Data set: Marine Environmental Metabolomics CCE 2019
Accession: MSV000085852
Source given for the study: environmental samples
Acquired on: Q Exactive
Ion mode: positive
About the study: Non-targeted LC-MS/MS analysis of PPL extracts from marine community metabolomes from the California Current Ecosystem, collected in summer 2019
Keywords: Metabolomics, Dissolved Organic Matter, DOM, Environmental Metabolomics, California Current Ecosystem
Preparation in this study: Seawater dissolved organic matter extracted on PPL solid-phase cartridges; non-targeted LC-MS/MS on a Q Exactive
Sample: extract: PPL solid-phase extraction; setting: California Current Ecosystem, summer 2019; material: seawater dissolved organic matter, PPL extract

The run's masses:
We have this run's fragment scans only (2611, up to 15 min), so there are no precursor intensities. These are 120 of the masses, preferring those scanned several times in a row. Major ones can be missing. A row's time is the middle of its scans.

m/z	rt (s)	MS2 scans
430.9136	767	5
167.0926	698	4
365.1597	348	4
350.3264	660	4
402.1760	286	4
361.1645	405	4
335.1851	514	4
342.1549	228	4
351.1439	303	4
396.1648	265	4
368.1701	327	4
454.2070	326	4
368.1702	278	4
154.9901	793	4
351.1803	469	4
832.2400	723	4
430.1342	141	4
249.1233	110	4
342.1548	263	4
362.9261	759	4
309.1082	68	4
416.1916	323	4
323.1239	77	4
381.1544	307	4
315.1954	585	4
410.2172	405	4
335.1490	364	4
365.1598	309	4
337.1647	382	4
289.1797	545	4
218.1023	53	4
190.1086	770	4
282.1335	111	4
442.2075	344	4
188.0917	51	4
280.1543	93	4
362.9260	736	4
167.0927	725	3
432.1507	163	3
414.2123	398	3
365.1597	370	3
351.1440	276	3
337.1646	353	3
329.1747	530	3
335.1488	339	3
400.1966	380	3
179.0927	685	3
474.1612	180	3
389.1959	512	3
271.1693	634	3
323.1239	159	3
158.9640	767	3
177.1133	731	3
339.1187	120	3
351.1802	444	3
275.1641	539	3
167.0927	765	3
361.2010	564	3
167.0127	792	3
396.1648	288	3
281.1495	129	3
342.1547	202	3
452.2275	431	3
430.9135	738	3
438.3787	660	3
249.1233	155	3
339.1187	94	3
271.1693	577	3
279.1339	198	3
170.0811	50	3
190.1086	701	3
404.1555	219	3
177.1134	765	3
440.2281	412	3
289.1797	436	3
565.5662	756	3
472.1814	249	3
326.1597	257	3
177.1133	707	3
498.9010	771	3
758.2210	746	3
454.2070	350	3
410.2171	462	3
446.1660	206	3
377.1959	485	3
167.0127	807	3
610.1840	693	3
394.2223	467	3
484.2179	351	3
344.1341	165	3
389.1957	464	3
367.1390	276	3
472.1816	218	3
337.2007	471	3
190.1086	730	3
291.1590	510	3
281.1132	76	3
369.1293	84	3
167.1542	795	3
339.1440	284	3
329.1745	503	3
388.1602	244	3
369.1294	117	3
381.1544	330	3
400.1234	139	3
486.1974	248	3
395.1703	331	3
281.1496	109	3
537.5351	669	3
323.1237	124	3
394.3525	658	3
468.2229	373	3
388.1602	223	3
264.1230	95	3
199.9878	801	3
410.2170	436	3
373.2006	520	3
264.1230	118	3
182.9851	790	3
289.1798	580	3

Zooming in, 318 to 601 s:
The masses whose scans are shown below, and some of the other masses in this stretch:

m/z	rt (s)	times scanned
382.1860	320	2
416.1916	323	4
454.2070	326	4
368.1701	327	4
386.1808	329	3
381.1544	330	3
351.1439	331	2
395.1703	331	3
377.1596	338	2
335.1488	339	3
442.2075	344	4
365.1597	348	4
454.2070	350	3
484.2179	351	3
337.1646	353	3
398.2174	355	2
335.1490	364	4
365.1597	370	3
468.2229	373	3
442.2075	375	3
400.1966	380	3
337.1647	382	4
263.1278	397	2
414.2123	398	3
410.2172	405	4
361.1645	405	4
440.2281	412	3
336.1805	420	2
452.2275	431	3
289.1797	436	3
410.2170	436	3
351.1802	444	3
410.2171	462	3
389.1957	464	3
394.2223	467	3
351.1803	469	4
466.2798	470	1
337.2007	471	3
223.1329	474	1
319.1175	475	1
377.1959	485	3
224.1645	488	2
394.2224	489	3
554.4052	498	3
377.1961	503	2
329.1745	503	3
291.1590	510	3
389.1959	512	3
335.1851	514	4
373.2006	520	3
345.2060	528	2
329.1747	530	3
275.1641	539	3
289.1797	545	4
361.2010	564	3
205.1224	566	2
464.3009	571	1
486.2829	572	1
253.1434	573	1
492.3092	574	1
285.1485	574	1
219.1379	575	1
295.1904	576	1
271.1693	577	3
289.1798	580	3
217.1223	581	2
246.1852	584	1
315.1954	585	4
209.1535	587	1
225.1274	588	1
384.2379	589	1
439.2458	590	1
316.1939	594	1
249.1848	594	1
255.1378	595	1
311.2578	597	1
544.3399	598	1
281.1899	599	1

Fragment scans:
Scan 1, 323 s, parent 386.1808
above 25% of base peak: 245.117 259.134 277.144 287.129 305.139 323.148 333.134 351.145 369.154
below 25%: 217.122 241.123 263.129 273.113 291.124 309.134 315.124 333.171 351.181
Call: Likely formula C18H24O8 ([M+NH4]+, ion C18H28NO8+).
Peaks: 351.145: C18H23O7+ (loss of H2O + NH3) | 333.134: C18H21O6+ (loss of 2 H2O + NH3) | 315.124: C18H19O5+ | 309.134: C16H21O6+ (loss of C2H7NO2) | 305.139: C17H21O5+ | 291.124: C16H19O5+ | 287.129: C17H19O4+ | 277.144: C16H21O4+ (loss of C2H7NO4) | 273.113: C16H17O4+ | 263.129: C15H19O4+ (loss of C3H9NO4) | 259.134: C16H19O3+ | 245.117: C15H17O3+ | 241.123: C16H17O2+ | 217.122: C14H17O2+ (loss of C4H11NO6)

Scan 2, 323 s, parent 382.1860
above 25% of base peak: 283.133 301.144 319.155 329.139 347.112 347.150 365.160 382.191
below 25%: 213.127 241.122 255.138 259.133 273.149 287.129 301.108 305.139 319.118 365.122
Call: Likely formula C19H24O7 ([M+NH4]+, ion C19H28NO7+).
Peaks: 382.191: C19H28NO7+ (precursor) | 365.160: C19H25O7+ (loss of NH3) | 347.150: C19H23O6+ (loss of H2O + NH3) | 329.139: C19H21O5+ (loss of 2 H2O + NH3) | 319.155: C18H23O5+ (loss of CH5NO2) | 319.118: C17H19O6+ | 305.139: C17H21O5+ (loss of C2H7NO2) | 301.144: C18H21O4+ | 301.108: C17H17O5+ | 287.129: C17H19O4+ | 283.133: C18H19O3+ | 273.149: C17H21O3+ (loss of C2H7NO4) | 259.133: C16H19O3+ (loss of C3H9NO4) | 255.138: C17H19O2+ | 241.122: C16H17O2+ | 213.127: C15H17O+ (loss of C4H11NO6)

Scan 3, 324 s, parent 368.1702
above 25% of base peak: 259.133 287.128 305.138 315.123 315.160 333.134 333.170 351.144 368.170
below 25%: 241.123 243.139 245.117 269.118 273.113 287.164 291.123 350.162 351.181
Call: Ion formula C18H26NO7+; adduct and structure open.
Peaks: 368.170: C18H26NO7+ (precursor) | 351.144: C18H23O7+ (loss of NH3) | 350.162: C18H24NO6+ (loss of H2O) | 333.134: C18H21O6+ (loss of H2O + NH3) | 315.123: C18H19O5+ (loss of 2 H2O + NH3) | 305.138: C17H21O5+ (loss of CH5NO2) | 291.123: C16H19O5+ (loss of C2H7NO2) | 287.128: C17H19O4+ | 273.113: C16H17O4+ | 269.118: C17H17O3+ | 259.133: C16H19O3+ (loss of C2H7NO4) | 245.117: C15H17O3+ (loss of C3H9NO4) | 243.139: C16H19O2+ (loss of C2H7NO5) | 241.123: C16H17O2+

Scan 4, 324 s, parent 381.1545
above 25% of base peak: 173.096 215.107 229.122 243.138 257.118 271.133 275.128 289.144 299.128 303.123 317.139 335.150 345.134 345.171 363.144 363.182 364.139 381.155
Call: Ion formula C19H25O8+; adduct and structure open.
Peaks: 381.155: C19H25O8+ (precursor) | 363.144: C19H23O7+ (loss of H2O) | 345.134: C19H21O6+ (loss of 2 H2O) | 335.150: C18H23O6+ (loss of CH2O2) | 317.139: C18H21O5+ (loss of CH2O2 + H2O) | 303.123: C17H19O5+ (loss of C2H6O3) | 299.128: C18H19O4+ | 289.144: C17H21O4+ (loss of C2H4O4) | 275.128: C16H19O4+ (loss of C3H6O4) | 271.133: C17H19O3+ (loss of C2H6O5) | 257.118: C16H17O3+ (loss of C3H8O5) | 243.138: C16H19O2+ (loss of C3H6O6) | 229.122: C15H17O2+ (loss of C4H8O6) | 215.107: C14H15O2+ (loss of C5H10O6)

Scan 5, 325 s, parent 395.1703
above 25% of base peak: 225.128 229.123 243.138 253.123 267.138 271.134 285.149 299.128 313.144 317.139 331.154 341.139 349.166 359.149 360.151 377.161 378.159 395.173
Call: Ion formula C20H27O8+; adduct and structure open.
Peaks: 395.173: C20H27O8+ (precursor) | 377.161: C20H25O7+ (loss of H2O) | 359.149: C20H23O6+ (loss of 2 H2O) | 349.166: C19H25O6+ (loss of CH2O2) | 341.139: C20H21O5+ (loss of 3 H2O) | 331.154: C19H23O5+ (loss of CH2O2 + H2O) | 317.139: C18H21O5+ (loss of C2H6O3) | 313.144: C19H21O4+ | 299.128: C18H19O4+ | 285.149: C18H21O3+ (loss of C2H6O5) | 271.134: C17H19O3+ (loss of C3H8O5) | 267.138: C18H19O2+ | 253.123: C17H17O2+ | 243.138: C16H19O2+ (loss of C4H8O6) | 229.123: C15H17O2+ (loss of C5H10O6) | 225.128: C16H17O+ (loss of C4H10O7)

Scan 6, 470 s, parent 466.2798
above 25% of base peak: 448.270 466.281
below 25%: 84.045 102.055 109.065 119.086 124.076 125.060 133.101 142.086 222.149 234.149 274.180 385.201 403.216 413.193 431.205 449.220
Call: Ion formula C25H40NO7+; adduct and structure open.
Peaks: 466.281: C25H40NO7+ (precursor) | 448.270: C25H38NO6+ (loss of H2O) | 274.180: C17H24NO2+ (loss of C8H16O5) | 234.149: C14H20NO2+ | 222.149: C13H20NO2+ | 142.086: C7H12NO2+ | 125.060: C7H9O2+ | 124.076: C7H10NO+ | 119.086: C9H11+ | 109.065: C7H9O+ | 102.055: C4H8NO2+ | 84.045: C4H6NO+

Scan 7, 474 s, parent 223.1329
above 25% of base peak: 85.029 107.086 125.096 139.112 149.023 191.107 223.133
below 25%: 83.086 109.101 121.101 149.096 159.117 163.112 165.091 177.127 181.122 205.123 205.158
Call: Ion formula C13H19O3+; adduct and structure open.
Peaks: 223.133: C13H19O3+ (precursor) | 205.123: C13H17O2+ (loss of H2O) | 191.107: C12H15O2+ (loss of CH4O) | 181.122: C11H17O2+ (loss of C2H2O) | 177.127: C12H17O+ (loss of CH2O2) | 165.091: C10H13O2+ (loss of C3H6O) | 163.112: C11H15O+ (loss of C2H4O2) | 159.117: C12H15+ (loss of CH2O2 + H2O) | 149.096: C10H13O+ (loss of C3H6O2) | 139.112: C9H15O+ (loss of C4H4O2) | 125.096: C8H13O+ (loss of C5H6O2) | 121.101: C9H13+ (loss of C4H6O3) | 109.101: C8H13+ (loss of C5H6O3) | 107.086: C8H11+ (loss of C5H8O3) | 85.029: C4H5O2+ (loss of C9H14O) | 83.086: C6H11+ (loss of C7H8O3)

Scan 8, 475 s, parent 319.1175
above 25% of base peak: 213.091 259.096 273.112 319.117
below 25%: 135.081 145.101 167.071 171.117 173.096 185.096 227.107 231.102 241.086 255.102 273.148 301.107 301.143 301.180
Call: Likely formula C17H18O6 ([M+H]+, ion C17H19O6+).
Peaks: 319.117: C17H19O6+ (precursor) | 301.107: C17H17O5+ (loss of H2O) | 273.112: C16H17O4+ (loss of CH2O2) | 259.096: C15H15O4+ (loss of C2H4O2) | 255.102: C16H15O3+ (loss of CH2O2 + H2O) | 231.102: C14H15O3+ (loss of C3H4O3) | 227.107: C15H15O2+ (loss of C2H4O4) | 213.091: C14H13O2+ (loss of C3H6O4) | 185.096: C13H13O+ (loss of C4H6O5) | 171.117: C13H15+ (loss of C4H4O6) | 167.071: C9H11O3+ (loss of C8H8O3) | 135.081: C9H11O+ (loss of C8H8O5)

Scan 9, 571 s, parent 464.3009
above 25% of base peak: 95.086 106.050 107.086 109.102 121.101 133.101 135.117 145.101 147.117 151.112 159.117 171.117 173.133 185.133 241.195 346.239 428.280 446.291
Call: Ion formula C26H42NO6+; adduct and structure open.
Peaks: 446.291: C26H40NO5+ (loss of H2O) | 428.280: C26H38NO4+ (loss of 2 H2O) | 346.239: C21H32NO3+ (loss of C5H10O3) | 241.195: C18H25+ | 185.133: C14H17+ | 173.133: C13H17+ | 171.117: C13H15+ | 159.117: C12H15+ | 151.112: C10H15O+ | 147.117: C11H15+ | 135.117: C10H15+ | 121.101: C9H13+ | 109.102: C8H13+ | 107.086: C8H11+ | 106.050: C3H8NO3+ | 95.086: C7H11+

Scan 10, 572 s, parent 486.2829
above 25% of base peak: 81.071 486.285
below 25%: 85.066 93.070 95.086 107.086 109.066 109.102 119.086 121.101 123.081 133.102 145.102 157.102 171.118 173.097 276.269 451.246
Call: Ion formula C26H41NNaO6+; adduct and structure open. Another ion of the same compound would help confirm this.
Peaks: 486.285: C26H41NNaO6+ (precursor) | 276.269: C19H34N+ | 171.118: C13H15+ | 123.081: C8H11O+ | 121.101: C9H13+ | 119.086: C9H11+ | 109.102: C8H13+ | 109.066: C7H9O+ | 107.086: C8H11+ | 95.086: C7H11+ | 93.070: C7H9+ | 85.066: C5H9O+ | 81.071: C6H9+

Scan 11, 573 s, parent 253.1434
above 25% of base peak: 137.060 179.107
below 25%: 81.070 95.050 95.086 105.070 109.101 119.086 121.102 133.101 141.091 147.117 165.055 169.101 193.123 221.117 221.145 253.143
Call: Likely formula C14H20O4 ([M+H]+, ion C14H21O4+).
Peaks: 253.143: C14H21O4+ (precursor) | 221.117: C13H17O3+ (loss of CH4O) | 193.123: C12H17O2+ (loss of C2H4O2) | 179.107: C11H15O2+ (loss of C3H6O2) | 165.055: C9H9O3+ (loss of C5H12O) | 147.117: C11H15+ (loss of C3H6O4) | 141.091: C8H13O2+ (loss of C6H8O2) | 137.060: C8H9O2+ (loss of C6H12O2) | 121.102: C9H13+ (loss of C5H8O4) | 119.086: C9H11+ (loss of C5H10O4) | 109.101: C8H13+ (loss of C6H8O4) | 105.070: C8H9+ (loss of C6H12O4) | 95.086: C7H11+ (loss of C7H10O4) | 95.050: C6H7O+ (loss of C8H14O3) | 81.070: C6H9+ (loss of C8H12O4)

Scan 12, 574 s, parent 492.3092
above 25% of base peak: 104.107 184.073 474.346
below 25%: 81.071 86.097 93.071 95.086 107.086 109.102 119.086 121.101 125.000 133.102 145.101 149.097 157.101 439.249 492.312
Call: [M+H]+ of LPC 16:2, C24H46NO7P (rule-based lipid annotation).
Peaks: 492.312: C24H47NO7P+ (precursor) | 184.073: C5H15NO4P+ | 149.097: C10H13O+ | 125.000: C2H6O4P+ | 121.101: C9H13+ | 119.086: C9H11+ | 109.102: C8H13+ | 107.086: C8H11+ | 104.107: C5H14NO+ | 95.086: C7H11+ | 93.071: C7H9+ | 86.097: C5H12N+ | 81.071: C6H9+

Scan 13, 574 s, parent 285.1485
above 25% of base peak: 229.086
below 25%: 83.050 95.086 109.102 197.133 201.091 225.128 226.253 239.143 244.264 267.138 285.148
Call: Ion formula C18H21O3+; adduct and structure open.
Peaks: 285.148: C18H21O3+ (precursor) | 229.086: C14H13O3+ (loss of C4H8)

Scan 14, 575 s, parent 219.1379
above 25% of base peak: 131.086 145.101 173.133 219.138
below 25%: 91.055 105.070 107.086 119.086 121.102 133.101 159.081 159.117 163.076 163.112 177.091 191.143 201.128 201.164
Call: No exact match. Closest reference: parthenolide, C=C1C(=O)OC2C1CCC(C)=CCCC1(C)OC21 ([M+H-H2O]+ 231.1380), shifted by -12.0000 (-C). That gives C14H19O2+. The formula is firmer than the structure.
Peaks: 219.138: C14H19O2+ (precursor) | 201.128: C14H17O+ (loss of H2O) | 191.143: C13H19O+ (loss of CO) | 177.091: C11H13O2+ (loss of C3H6) | 173.133: C13H17+ (loss of CH2O2) | 163.112: C11H15O+ (loss of C3H4O) | 163.076: C10H11O2+ (loss of C4H8) | 159.117: C12H15+ (loss of C2H4O2) | 159.081: C11H11O+ (loss of C3H8O) | 131.086: C10H11+ (loss of C4H8O2) | 121.102: C9H13+ (loss of C5H6O2) | 119.086: C9H11+ (loss of C5H8O2) | 107.086: C8H11+ (loss of C6H8O2) | 105.070: C8H9+ (loss of C6H10O2) | 91.055: C7H7+ (loss of C7H12O2)

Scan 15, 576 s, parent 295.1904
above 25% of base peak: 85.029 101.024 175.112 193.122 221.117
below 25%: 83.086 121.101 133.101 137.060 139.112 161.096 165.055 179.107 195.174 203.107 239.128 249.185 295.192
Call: Likely formula C17H26O4 ([M+H]+, ion C17H27O4+).
Peaks: 295.192: C17H27O4+ (precursor) | 249.185: C16H25O2+ (loss of CH2O2) | 239.128: C13H19O4+ (loss of C4H8) | 221.117: C13H17O3+ (loss of C4H10O) | 195.174: C13H23O+ (loss of C4H4O3) | 193.122: C12H17O2+ (loss of C5H10O2) | 179.107: C11H15O2+ (loss of C6H12O2) | 175.112: C12H15O+ (loss of C5H12O3) | 165.055: C9H9O3+ (loss of C8H18O) | 161.096: C11H13O+ (loss of C6H14O3) | 139.112: C9H15O+ (loss of C8H12O3) | 137.060: C8H9O2+ (loss of C9H18O2) | 121.101: C9H13+ (loss of C8H14O4) | 101.024: C4H5O3+ (loss of C13H22O) | 85.029: C4H5O2+ | 83.086: C6H11+

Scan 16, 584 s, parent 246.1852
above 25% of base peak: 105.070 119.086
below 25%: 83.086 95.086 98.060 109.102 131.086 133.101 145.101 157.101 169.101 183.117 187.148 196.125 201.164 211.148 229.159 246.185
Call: Ion formula C16H24NO+; adduct and structure open.
Peaks: 246.185: C16H24NO+ (precursor) | 229.159: C16H21O+ (loss of NH3) | 211.148: C16H19+ (loss of H2O + NH3) | 201.164: C15H21+ (loss of CH3NO) | 169.101: C13H13+ | 131.086: C10H11+ (loss of C6H13NO) | 119.086: C9H11+ (loss of C7H13NO) | 109.102: C8H13+ (loss of C8H11NO) | 105.070: C8H9+ (loss of C8H15NO) | 95.086: C7H11+ (loss of C9H13NO)

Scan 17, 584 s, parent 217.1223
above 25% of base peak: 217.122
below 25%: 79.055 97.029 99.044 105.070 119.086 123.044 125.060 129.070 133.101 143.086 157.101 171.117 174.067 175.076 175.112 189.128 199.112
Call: Ion formula C14H17O2+; adduct and structure open.
Peaks: 217.122: C14H17O2+ (precursor) | 199.112: C14H15O+ (loss of H2O) | 189.128: C13H17O+ (loss of CO) | 175.112: C12H15O+ (loss of C2H2O) | 175.076: C11H11O2+ (loss of C3H6) | 174.067: C11H10O2+• | 171.117: C13H15+ (loss of CH2O2) | 143.086: C11H11+ (loss of C3H6O2) | 129.070: C10H9+ (loss of C4H8O2) | 125.060: C7H9O2+ (loss of C7H8) | 123.044: C7H7O2+ (loss of C7H10) | 119.086: C9H11+ (loss of C5H6O2) | 105.070: C8H9+ (loss of C6H8O2) | 99.044: C5H7O2+ (loss of C9H10) | 97.029: C5H5O2+ (loss of C9H12) | 79.055: C6H7+ (loss of C8H10O2)

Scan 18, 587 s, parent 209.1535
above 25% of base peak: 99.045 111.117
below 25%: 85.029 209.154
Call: Ion formula C13H21O2+; adduct and structure open.
Peaks: 209.154: C13H21O2+ (precursor) | 111.117: C8H15+ (loss of C5H6O2) | 99.045: C5H7O2+ (loss of C8H14)

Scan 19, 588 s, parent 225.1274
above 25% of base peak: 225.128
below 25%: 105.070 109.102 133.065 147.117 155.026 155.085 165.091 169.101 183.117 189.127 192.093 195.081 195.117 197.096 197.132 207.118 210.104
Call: Ion formula C16H17O+; adduct and structure open.
Peaks: 225.128: C16H17O+ (precursor) | 210.104: C15H14O+• | 207.118: C16H15+ (loss of H2O) | 197.132: C15H17+ (loss of CO) | 197.096: C14H13O+ (loss of C2H4) | 195.117: C15H15+ (loss of CH2O) | 195.081: C14H11O+ (loss of C2H6) | 192.093: C15H12+• | 183.117: C14H15+ (loss of C2H2O) | 169.101: C13H13+ (loss of C3H4O) | 155.085: C12H11+ (loss of C4H6O) | 133.065: C9H9O+ (loss of C7H8) | 109.102: C8H13+ (loss of C8H4O) | 105.070: C8H9+ (loss of C8H8O)

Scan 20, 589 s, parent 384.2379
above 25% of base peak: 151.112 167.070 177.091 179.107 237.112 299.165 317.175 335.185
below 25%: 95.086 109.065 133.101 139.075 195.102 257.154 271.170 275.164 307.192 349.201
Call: Likely formula C20H30O6 ([M+NH4]+, ion C20H34NO6+).
Peaks: 349.201: C20H29O5+ (loss of H2O + NH3) | 335.185: C19H27O5+ | 317.175: C19H25O4+ | 307.192: C18H27O4+ (loss of C2H7NO2) | 299.165: C19H23O3+ | 271.170: C18H23O2+ | 257.154: C17H21O2+ | 237.112: C13H17O4+ (loss of C7H17NO2) | 195.102: C11H15O3+ (loss of C9H19NO3) | 179.107: C11H15O2+ | 177.091: C11H13O2+ | 167.070: C9H11O3+ | 151.112: C10H15O+ | 139.075: C8H11O2+ | 109.065: C7H9O+ | 95.086: C7H11+

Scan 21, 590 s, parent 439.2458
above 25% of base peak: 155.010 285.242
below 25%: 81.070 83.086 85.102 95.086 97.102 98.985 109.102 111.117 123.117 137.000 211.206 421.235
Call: Ion formula C20H40O8P+; adduct and structure open.
Peaks: 421.235: C20H38O7P+ (loss of H2O) | 285.242: C17H33O3+ (loss of C3H7O5P) | 211.206: C14H27O+ | 155.010: C3H8O5P+ | 137.000: C3H6O4P+ | 109.102: C8H13+ | 98.985: H4O4P+ | 97.102: C7H13+ | 95.086: C7H11+ | 85.102: C6H13+ | 81.070: C6H9+

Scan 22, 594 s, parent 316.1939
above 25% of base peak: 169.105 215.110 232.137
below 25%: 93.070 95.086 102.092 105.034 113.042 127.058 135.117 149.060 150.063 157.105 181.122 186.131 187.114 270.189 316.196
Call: Likely formula C16H29NO3S ([M+H]+, ion C16H30NO3S+).
Peaks: 316.196: C16H30NO3S+ (precursor) | 270.189: C15H28NOS+ (loss of CH2O2) | 232.137: C11H22NO2S+ (loss of C5H8O) | 215.110: C11H19O2S+ (loss of C5H11NO) | 186.131: C10H20NS+ (loss of C6H10O3) | 181.122: C11H17O2+ (loss of C5H13NOS) | 169.105: C10H17S+ (loss of C6H13NO3) | 149.060: C9H9O2+ | 135.117: C10H15+ (loss of C6H15NO3S) | 127.058: C7H11S+ (loss of C9H19NO3) | 113.042: C6H9S+ | 105.034: C7H5O+ | 102.092: C5H12NO+ | 93.070: C7H9+

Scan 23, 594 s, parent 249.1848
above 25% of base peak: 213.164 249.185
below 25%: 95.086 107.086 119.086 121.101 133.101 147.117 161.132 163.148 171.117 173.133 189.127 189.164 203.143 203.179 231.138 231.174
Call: Ion formula C16H25O2+; adduct and structure open.
Peaks: 249.185: C16H25O2+ (precursor) | 231.174: C16H23O+ (loss of H2O) | 213.164: C16H21+ (loss of 2 H2O) | 203.179: C15H23+ (loss of CH2O2) | 203.143: C14H19O+ (loss of C2H6O) | 189.164: C14H21+ (loss of C2H4O2) | 189.127: C13H17O+ (loss of C3H8O) | 173.133: C13H17+ (loss of C3H8O2) | 171.117: C13H15+ | 163.148: C12H19+ (loss of C4H6O2) | 161.132: C12H17+ (loss of C4H8O2) | 147.117: C11H15+ (loss of C5H10O2) | 121.101: C9H13+ (loss of C7H12O2) | 119.086: C9H11+ (loss of C7H14O2) | 107.086: C8H11+ (loss of C8H14O2) | 95.086: C7H11+ (loss of C9H14O2)

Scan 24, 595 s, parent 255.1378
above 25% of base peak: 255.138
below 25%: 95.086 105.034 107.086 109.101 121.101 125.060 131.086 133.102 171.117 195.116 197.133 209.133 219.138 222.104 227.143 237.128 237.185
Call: Ion formula C17H19O2+; adduct and structure open.
Peaks: 255.138: C17H19O2+ (precursor) | 237.128: C17H17O+ (loss of H2O) | 227.143: C16H19O+ (loss of CO) | 222.104: C16H14O+• | 209.133: C16H17+ (loss of CH2O2) | 197.133: C15H17+ (loss of C2H2O2) | 171.117: C13H15+ (loss of C4H4O2) | 131.086: C10H11+ (loss of C7H8O2) | 125.060: C7H9O2+ (loss of C10H10) | 121.101: C9H13+ (loss of C8H6O2) | 109.101: C8H13+ (loss of C9H6O2) | 107.086: C8H11+ (loss of C9H8O2) | 105.034: C7H5O+ (loss of C10H14O) | 95.086: C7H11+ (loss of C10H8O2)

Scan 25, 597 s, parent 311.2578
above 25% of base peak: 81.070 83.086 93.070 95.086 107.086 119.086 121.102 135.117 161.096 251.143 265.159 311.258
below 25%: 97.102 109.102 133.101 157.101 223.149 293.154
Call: Ion formula C19H35O3+; adduct and structure open.
Peaks: 311.258: C19H35O3+ (precursor) | 161.096: C11H13O+ | 135.117: C10H15+ (loss of C9H20O3) | 121.102: C9H13+ (loss of C10H22O3) | 119.086: C9H11+ | 109.102: C8H13+ | 107.086: C8H11+ | 97.102: C7H13+ | 95.086: C7H11+ | 93.070: C7H9+ | 83.086: C6H11+ | 81.070: C6H9+

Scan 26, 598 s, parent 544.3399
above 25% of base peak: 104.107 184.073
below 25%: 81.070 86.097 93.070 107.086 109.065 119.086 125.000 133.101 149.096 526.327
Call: Lipid: LPC 20:4 (C28H50NO7P, [M+H]+).
Peaks: 184.073: C5H15NO4P+ | 125.000: C2H6O4P+ | 104.107: C5H14NO+ | 86.097: C5H12N+

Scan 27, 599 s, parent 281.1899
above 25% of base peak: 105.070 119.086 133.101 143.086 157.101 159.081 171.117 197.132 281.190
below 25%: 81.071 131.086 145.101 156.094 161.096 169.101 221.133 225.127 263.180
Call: Ion formula C20H25O+; adduct and structure open.
Peaks: 281.190: C20H25O+ (precursor) | 263.180: C20H23+ (loss of H2O) | 225.127: C16H17O+ (loss of C4H8) | 221.133: C17H17+ (loss of C3H8O) | 197.132: C15H17+ (loss of C5H8O) | 171.117: C13H15+ (loss of C7H10O) | 169.101: C13H13+ (loss of C7H12O) | 161.096: C11H13O+ (loss of C9H12) | 159.081: C11H11O+ (loss of C9H14) | 156.094: C12H12+• | 143.086: C11H11+ (loss of C9H14O) | 131.086: C10H11+ (loss of C10H14O) | 119.086: C9H11+ (loss of C11H14O) | 105.070: C8H9+ (loss of C12H16O) | 81.071: C6H9+

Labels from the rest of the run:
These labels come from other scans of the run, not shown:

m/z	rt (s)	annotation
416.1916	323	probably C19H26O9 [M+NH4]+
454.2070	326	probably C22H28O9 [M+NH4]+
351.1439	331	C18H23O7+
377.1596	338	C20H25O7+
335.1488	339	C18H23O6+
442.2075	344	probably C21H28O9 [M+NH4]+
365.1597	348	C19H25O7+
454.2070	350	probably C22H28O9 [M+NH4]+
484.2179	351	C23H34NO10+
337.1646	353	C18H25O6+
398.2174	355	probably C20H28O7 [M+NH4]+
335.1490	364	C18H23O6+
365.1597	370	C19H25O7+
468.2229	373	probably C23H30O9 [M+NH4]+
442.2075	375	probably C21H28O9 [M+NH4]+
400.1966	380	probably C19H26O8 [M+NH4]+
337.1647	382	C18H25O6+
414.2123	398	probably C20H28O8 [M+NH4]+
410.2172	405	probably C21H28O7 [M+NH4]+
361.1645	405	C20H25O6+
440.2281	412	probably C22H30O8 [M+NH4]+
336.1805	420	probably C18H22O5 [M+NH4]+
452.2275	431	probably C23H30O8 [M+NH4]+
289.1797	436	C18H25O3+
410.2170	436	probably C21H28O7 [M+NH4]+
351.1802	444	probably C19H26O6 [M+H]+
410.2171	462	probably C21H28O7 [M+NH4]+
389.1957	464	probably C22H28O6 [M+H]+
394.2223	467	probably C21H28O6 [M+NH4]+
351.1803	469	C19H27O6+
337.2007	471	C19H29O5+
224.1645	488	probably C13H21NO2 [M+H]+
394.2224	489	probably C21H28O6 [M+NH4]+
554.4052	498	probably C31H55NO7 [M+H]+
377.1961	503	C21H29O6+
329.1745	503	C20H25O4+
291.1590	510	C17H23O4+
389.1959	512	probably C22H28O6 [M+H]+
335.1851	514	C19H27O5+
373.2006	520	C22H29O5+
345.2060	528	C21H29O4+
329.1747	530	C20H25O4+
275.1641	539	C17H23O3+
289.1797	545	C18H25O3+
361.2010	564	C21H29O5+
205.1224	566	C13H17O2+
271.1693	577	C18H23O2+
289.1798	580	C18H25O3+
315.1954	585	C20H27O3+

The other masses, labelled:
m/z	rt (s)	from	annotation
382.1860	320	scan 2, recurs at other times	probably C19H24O7 [M+NH4]+ (perhaps background, or a peak's tail)
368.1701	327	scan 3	C18H26NO7+
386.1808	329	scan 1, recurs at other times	probably C18H24O8 [M+NH4]+ (perhaps background, or a peak's tail)
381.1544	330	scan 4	C19H25O8+
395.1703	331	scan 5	C20H27O8+
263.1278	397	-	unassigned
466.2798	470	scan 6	C25H40NO7+
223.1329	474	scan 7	C13H19O3+
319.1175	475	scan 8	probably C17H18O6 [M+H]+
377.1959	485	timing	probably [M+H]+ of the molecule that gives 394.2224 (C21H28O6)
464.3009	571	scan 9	C26H42NO6+
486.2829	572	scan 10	probably C26H41NNaO6+
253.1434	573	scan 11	probably C14H20O4 [M+H]+
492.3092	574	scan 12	LPC 16:2, C24H46NO7P [M+H]+
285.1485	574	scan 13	C18H21O3+
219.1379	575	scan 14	C14H19O2+
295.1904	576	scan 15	probably C17H26O4 [M+H]+
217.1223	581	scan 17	C14H17O2+
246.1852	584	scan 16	C16H24NO+
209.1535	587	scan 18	C13H21O2+
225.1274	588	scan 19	C16H17O+
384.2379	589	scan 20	probably C20H30O6 [M+NH4]+
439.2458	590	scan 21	C20H40O8P+
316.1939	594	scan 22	probably C16H29NO3S [M+H]+
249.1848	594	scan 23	C16H25O2+
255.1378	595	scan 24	C17H19O2+
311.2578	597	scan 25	C19H35O3+
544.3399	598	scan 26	LPC 20:4, C28H50NO7P [M+H]+
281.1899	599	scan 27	C20H25O+

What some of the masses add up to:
- At 489 s, 2 masses probably come from one molecule, C21H28O6: 394.2224 [M+NH4]+ and 377.1959 [M+H]+.